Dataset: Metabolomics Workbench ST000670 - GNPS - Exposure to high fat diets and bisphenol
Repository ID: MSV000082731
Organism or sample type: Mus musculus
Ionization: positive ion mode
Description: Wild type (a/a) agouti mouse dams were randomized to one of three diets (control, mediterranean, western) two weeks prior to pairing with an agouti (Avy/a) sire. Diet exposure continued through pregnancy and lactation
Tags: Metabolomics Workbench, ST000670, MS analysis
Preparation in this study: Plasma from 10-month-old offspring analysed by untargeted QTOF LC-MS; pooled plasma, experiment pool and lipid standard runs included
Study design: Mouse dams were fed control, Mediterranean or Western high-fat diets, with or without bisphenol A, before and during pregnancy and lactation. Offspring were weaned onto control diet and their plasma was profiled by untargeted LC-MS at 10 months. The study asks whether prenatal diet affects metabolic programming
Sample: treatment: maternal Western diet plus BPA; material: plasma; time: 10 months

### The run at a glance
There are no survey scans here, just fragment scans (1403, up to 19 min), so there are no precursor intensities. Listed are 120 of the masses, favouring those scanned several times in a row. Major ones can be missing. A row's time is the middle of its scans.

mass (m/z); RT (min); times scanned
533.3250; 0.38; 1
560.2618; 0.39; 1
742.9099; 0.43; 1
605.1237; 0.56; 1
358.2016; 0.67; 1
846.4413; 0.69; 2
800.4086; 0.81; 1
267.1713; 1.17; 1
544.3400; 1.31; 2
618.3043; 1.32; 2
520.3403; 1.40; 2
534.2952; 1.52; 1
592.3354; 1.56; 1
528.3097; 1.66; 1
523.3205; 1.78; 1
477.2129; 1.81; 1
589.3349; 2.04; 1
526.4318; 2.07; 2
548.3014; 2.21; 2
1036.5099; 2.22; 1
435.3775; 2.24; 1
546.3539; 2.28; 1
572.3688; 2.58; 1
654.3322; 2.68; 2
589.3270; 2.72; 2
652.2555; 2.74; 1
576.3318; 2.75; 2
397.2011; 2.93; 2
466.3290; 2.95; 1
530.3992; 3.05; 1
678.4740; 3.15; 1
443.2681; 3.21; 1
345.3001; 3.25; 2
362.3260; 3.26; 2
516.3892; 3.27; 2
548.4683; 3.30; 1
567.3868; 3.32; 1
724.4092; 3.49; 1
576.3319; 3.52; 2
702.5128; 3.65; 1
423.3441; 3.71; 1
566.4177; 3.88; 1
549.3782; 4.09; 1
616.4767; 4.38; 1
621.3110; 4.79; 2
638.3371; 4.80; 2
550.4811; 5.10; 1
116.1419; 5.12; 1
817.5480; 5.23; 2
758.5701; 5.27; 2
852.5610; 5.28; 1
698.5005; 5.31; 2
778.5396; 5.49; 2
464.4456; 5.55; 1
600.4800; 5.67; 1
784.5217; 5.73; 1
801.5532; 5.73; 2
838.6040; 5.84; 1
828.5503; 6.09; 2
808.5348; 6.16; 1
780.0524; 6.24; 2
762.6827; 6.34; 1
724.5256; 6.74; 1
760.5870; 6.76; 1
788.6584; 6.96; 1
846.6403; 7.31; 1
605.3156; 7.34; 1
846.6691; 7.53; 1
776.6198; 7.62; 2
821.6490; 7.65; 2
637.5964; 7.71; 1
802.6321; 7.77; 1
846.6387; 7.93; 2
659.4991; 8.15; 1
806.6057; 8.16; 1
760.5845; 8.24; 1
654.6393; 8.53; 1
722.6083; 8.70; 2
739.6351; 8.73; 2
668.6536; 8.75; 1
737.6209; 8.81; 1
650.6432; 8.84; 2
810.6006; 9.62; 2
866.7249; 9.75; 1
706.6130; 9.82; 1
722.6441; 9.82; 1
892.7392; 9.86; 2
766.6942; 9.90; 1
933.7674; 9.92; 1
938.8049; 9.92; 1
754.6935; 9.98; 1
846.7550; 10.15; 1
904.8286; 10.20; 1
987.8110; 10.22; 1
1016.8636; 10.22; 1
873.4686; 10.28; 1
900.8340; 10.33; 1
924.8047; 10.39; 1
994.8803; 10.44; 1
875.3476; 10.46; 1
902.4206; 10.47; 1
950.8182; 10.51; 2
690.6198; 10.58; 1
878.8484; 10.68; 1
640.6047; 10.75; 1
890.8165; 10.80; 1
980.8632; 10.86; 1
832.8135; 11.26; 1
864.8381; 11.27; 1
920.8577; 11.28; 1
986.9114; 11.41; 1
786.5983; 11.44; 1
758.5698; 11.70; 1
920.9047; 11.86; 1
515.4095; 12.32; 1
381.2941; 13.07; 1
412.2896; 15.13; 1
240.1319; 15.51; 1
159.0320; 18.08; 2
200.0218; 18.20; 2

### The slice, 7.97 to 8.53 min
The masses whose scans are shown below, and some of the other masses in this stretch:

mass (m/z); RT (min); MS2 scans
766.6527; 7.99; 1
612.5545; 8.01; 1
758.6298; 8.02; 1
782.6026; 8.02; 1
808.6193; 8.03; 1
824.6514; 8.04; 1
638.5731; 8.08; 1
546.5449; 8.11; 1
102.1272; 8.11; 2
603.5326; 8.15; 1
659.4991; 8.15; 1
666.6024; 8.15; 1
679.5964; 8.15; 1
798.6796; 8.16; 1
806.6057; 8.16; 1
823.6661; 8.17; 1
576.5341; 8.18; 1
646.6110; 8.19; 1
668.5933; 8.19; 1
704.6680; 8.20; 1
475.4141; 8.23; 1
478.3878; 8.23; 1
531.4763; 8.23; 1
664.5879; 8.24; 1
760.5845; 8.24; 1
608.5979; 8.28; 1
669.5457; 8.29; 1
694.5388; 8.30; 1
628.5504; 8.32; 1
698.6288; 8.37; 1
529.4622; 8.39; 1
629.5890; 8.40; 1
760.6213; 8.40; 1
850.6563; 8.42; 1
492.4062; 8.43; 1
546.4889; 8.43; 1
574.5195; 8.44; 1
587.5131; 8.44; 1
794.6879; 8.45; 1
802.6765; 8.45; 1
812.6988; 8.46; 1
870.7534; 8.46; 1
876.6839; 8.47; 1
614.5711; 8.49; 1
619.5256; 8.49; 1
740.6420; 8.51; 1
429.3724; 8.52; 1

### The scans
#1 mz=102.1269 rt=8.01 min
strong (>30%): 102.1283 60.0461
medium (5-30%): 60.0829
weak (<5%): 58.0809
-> Best ion formula, uncertain: C6H16N+.

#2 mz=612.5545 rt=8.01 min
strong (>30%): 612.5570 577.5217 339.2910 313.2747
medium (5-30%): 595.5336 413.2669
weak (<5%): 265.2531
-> Lipid: DG 16:0_18:1 (C37H70O5, [M+NH4]+).
Peaks: 612.5570: C37H74NO5+ (precursor); 595.5336: C37H71O5+ loss of NH3; 577.5217: C37H69O4+ loss of H2O + NH3; 339.2910: C21H39O3+; 313.2747: C19H37O3+

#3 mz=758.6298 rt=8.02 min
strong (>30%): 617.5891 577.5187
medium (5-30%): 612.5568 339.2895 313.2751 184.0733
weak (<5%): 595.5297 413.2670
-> Best ion formula, uncertain: C47H84NO6+.
Peaks: 617.5891: C41H77O3+; 612.5568: C37H74NO5+; 577.5187: C37H69O4+; 339.2895: C21H39O3+; 313.2751: C19H37O3+

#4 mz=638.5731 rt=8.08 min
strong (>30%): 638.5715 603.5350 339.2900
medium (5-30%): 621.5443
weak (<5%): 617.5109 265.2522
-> Lipid: DG 18:1_18:1 (C39H72O5, [M+NH4]+).
Peaks: 638.5715: C39H76NO5+ (precursor); 621.5443: C39H73O5+ loss of NH3; 603.5350: C39H71O4+ loss of H2O + NH3; 339.2900: C21H39O3+

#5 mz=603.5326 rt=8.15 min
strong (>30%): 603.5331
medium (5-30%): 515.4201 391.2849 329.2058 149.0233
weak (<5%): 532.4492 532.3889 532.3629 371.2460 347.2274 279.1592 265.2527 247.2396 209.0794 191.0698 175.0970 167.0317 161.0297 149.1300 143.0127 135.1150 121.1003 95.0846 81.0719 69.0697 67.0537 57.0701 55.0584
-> Reads as inorganic or metal-containing ion. This scan alone may not settle the call.

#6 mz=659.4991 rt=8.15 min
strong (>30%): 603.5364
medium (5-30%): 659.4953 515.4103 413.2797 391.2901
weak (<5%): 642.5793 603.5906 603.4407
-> Appears at about the same time as scan 4, and together they fit one molecule, C39H72O5, as [M+NH4]+ there and [M+K]+ here. That would make the ion C39H72KO5+.
Peaks: 659.4953: C39H72KO5+ (precursor); 603.5364: C39H71O4+ loss of HKO; 413.2797: C25H42KO2+

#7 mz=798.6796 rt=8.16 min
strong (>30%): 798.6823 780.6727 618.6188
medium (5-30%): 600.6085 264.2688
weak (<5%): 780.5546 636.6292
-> Ion C47H92NO8+, likely [M+H]+ of C47H91NO8; structure open.
Peaks: 798.6823: C47H92NO8+ (precursor); 780.6727: C47H90NO7+ loss of H2O; 636.6292: C41H82NO3+; 618.6188: C41H80NO2+; 600.6085: C41H78NO+; 264.2688: C18H34N+

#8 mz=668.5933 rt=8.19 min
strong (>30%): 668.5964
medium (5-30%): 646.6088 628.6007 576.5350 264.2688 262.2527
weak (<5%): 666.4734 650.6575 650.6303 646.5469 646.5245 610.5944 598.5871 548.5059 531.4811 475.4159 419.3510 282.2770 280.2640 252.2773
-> Ion C42H79NNaO3+, likely [M+Na]+ of C42H79NO3; structure open.
Peaks: 668.5964: C42H79NNaO3+ (precursor); 264.2688: C18H34N+

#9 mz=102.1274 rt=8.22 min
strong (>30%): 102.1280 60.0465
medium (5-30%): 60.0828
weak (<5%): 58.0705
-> Best ion formula, uncertain: C6H16N+.

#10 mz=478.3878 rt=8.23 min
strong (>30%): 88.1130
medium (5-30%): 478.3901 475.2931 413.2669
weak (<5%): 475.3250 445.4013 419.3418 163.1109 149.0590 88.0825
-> Best ion formula, uncertain: C29H52NO4+. This scan alone may not settle the call.
Peaks: 478.3901: C29H52NO4+ (precursor); 163.1109: C11H15O+; 149.0590: C9H9O2+; 88.1130: C5H14N+

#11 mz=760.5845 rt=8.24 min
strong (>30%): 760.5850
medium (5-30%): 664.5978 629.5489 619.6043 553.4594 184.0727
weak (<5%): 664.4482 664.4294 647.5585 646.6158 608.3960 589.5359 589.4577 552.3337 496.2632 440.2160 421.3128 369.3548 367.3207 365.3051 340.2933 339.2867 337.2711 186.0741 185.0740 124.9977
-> Fragments are those of a phosphatidylcholine. Mass fits PC 34:1, C42H82NO8P, as [M+H]+. Sum composition; the individual chains are not resolved.
Peaks: 760.5850: C42H83NO8P+ (precursor); 647.5585: C41H75O5+; 629.5489: C41H73O4+; 619.6043: C41H79O3+; 589.4577: C33H66O6P+; 553.4594: C30H66O6P+; 367.3207: C23H43O3+; 365.3051: C23H41O3+; 184.0727: C5H15NO4P+

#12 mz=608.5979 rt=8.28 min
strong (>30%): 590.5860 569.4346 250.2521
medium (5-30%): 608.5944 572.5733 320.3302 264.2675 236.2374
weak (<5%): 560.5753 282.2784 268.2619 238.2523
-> Ion C39H78NO3+, likely [M+H]+ of C39H77NO3; structure open.
Peaks: 608.5944: C39H78NO3+ (precursor); 590.5860: C39H76NO2+ loss of H2O; 572.5733: C39H74NO+ loss of 2 H2O; 320.3302: C22H42N+; 268.2619: C17H34NO+; 264.2675: C18H34N+; 250.2521: C17H32N+; 236.2374: C16H30N+

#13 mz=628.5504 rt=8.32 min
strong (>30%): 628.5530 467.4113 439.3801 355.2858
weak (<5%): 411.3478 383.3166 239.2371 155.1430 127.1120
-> Lipid: TG 34:0 (C37H70O6, [M+NH4]+).
Peaks: 628.5530: C37H74NO6+ (precursor); 467.4113: C29H55O4+; 439.3801: C27H51O4+; 411.3478: C25H47O4+; 383.3166: C23H43O4+; 355.2858: C21H39O4+

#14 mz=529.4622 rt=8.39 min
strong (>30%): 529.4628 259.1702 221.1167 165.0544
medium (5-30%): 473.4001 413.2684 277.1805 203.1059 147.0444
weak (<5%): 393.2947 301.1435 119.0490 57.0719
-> [M+H]+ of C35H60O3; a weak lead is CCCCCCCCCCCCCCCCCCOC(=O)C=Cc1cc(C(C)(C)C)c(O)c(C(C)(C)C)c1 or something close to it.
Peaks: 529.4628: C35H61O3+ (precursor); 473.4001: C31H53O3+ loss of C4H8; 277.1805: C17H25O3+; 259.1702: C17H23O2+; 221.1167: C13H17O3+; 203.1059: C13H15O2+; 165.0544: C9H9O3+; 147.0444: C9H7O2+

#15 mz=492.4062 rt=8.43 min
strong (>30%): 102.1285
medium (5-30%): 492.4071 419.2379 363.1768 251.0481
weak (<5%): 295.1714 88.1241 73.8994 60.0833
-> The ion is C30H54NO4+. This scan alone may not settle the call.

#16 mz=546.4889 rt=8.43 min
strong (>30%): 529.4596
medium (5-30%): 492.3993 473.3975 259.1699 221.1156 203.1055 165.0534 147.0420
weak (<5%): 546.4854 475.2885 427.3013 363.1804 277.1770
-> Comes out with scan 14, and together they fit one molecule, C35H60O3, as [M+H]+ there and [M+NH4]+ here. So this ion is probably C35H64NO3+.
Peaks: 546.4854: C35H64NO3+ (precursor); 529.4596: C35H61O3+ loss of NH3; 473.3975: C31H53O3+ loss of C4H11N; 259.1699: C17H23O2+; 203.1055: C13H15O2+

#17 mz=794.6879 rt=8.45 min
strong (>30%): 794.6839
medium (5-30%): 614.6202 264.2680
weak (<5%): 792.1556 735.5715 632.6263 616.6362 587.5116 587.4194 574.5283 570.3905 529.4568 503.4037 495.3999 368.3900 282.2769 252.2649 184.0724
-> Ion C48H92NO7+, likely [M+H-H2O]+ of C48H93NO8; structure open.
Peaks: 794.6839: C48H92NO7+ (precursor); 632.6263: C46H80+•; 616.6362: C42H82NO+; 614.6202: C42H80NO+; 264.2680: C18H34N+

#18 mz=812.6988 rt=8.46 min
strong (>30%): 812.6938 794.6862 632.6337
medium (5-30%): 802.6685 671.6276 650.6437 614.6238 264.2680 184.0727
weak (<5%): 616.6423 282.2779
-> Elutes with scan 17, and together they fit one molecule, C48H93NO8, as [M+H-H2O]+ there and [M+H]+ here. That would make the ion C48H94NO8+.
Peaks: 812.6938: C48H94NO8+ (precursor); 794.6862: C48H92NO7+ loss of H2O; 650.6437: C42H84NO3+; 632.6337: C42H82NO2+; 614.6238: C42H80NO+; 264.2680: C18H34N+

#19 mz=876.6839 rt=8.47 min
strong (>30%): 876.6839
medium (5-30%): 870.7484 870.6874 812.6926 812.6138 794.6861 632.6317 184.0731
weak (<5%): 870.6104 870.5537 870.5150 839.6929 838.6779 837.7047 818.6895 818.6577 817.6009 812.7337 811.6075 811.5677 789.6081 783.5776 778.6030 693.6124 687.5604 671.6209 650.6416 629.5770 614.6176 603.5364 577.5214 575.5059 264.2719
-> [M+H]+ of PC O-44:6, C52H94NO7P (rule-based lipid annotation).
Peaks: 876.6839: C52H95NO7P+ (precursor); 812.6138: C50H85O6P+•; 632.6317: C42H82NO2+; 603.5364: C39H71O4+; 577.5214: C37H69O4+; 184.0731: C5H15NO4P+

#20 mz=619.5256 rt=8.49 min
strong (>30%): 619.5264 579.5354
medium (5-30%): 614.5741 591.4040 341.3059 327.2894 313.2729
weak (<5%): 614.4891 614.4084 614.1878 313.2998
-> Best ion formula, uncertain: C37H72NaO5+.
Peaks: 619.5264: C37H72NaO5+ (precursor); 341.3059: C21H41O3+; 327.2894: C20H39O3+; 313.2729: C19H37O3+

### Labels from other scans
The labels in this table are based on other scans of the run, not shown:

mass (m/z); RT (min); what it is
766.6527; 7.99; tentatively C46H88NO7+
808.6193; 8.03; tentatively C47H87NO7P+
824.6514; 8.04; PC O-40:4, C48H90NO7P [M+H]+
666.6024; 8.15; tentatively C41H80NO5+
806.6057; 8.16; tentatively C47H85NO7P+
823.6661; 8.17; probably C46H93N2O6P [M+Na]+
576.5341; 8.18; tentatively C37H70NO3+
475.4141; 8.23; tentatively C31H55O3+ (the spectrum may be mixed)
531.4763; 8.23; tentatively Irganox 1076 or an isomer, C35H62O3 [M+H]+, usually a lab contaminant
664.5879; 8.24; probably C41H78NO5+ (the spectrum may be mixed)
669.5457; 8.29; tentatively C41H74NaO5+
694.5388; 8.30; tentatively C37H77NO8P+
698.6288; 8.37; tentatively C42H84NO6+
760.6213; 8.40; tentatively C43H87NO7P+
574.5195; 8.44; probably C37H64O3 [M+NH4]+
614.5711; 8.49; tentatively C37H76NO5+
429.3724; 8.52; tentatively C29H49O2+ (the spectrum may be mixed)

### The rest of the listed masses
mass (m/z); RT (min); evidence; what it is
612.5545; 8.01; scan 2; DG 16:0_18:1, C37H70O5 [M+NH4]+
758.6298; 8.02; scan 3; tentatively C47H84NO6+
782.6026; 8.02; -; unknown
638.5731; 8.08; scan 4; DG 18:1_18:1, C39H72O5 [M+NH4]+
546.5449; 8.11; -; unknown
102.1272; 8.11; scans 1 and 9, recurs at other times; tentatively C6H16N+ (perhaps background, or a peak's tail)
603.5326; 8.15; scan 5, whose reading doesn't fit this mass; unknown
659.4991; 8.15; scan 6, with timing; probably [M+K]+ of the molecule that gives 638.5731 (DG 18:1_18:1)
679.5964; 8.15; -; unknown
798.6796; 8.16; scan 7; probably C47H91NO8 [M+H]+
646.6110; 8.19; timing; probably [M+H]+ of the molecule that gives 668.5933 (C42H79NO3)
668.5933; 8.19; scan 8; probably C42H79NO3 [M+Na]+
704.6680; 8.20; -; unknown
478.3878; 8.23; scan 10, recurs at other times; tentatively C29H52NO4+ (perhaps background, or a peak's tail)
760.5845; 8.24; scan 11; PC 34:1, C42H82NO8P [M+H]+
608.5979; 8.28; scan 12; probably C39H77NO3 [M+H]+
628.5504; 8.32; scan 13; TG 34:0, C37H70O6 [M+NH4]+
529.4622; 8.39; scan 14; tentatively CCCCCCCCCCCCCCCCCCOC(=O)C=Cc1cc(C(C)(C)C)c(O)c(C(C)(C)C)c1 or an isomer, C35H60O3 [M+H]+, usually a lab contaminant
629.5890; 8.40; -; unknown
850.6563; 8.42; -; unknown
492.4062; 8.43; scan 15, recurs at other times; probably C30H54NO4+ (perhaps background, or a peak's tail)
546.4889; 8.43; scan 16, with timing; probably [M+NH4]+ of the molecule that gives 529.4622 (C35H60O3), usually a lab contaminant
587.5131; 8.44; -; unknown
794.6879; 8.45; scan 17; probably C48H93NO8 [M+H-H2O]+
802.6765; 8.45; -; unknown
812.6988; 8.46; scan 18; C48H94NO8+
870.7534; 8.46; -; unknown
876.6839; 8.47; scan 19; PC O-44:6, C52H94NO7P [M+H]+
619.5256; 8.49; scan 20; tentatively C37H72NaO5+
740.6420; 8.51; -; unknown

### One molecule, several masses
- At 8.08 min, 2 masses probably come from one molecule, DG 18:1_18:1 (C39H72O5): 638.5731 [M+NH4]+ and 659.4991 [M+K]+.
- At 8.19 min, 2 masses probably come from one molecule, C42H79NO3: 668.5933 [M+Na]+ and 646.6110 [M+H]+.
- At 8.39 min, 2 masses probably come from one molecule, tentatively CCCCCCCCCCCCCCCCCCOC(=O)C=Cc1cc(C(C)(C)C)c(O)c(C(C)(C)C)c1 or an isomer (C35H60O3), usually a lab contaminant: 529.4622 [M+H]+ and 546.4889 [M+NH4]+.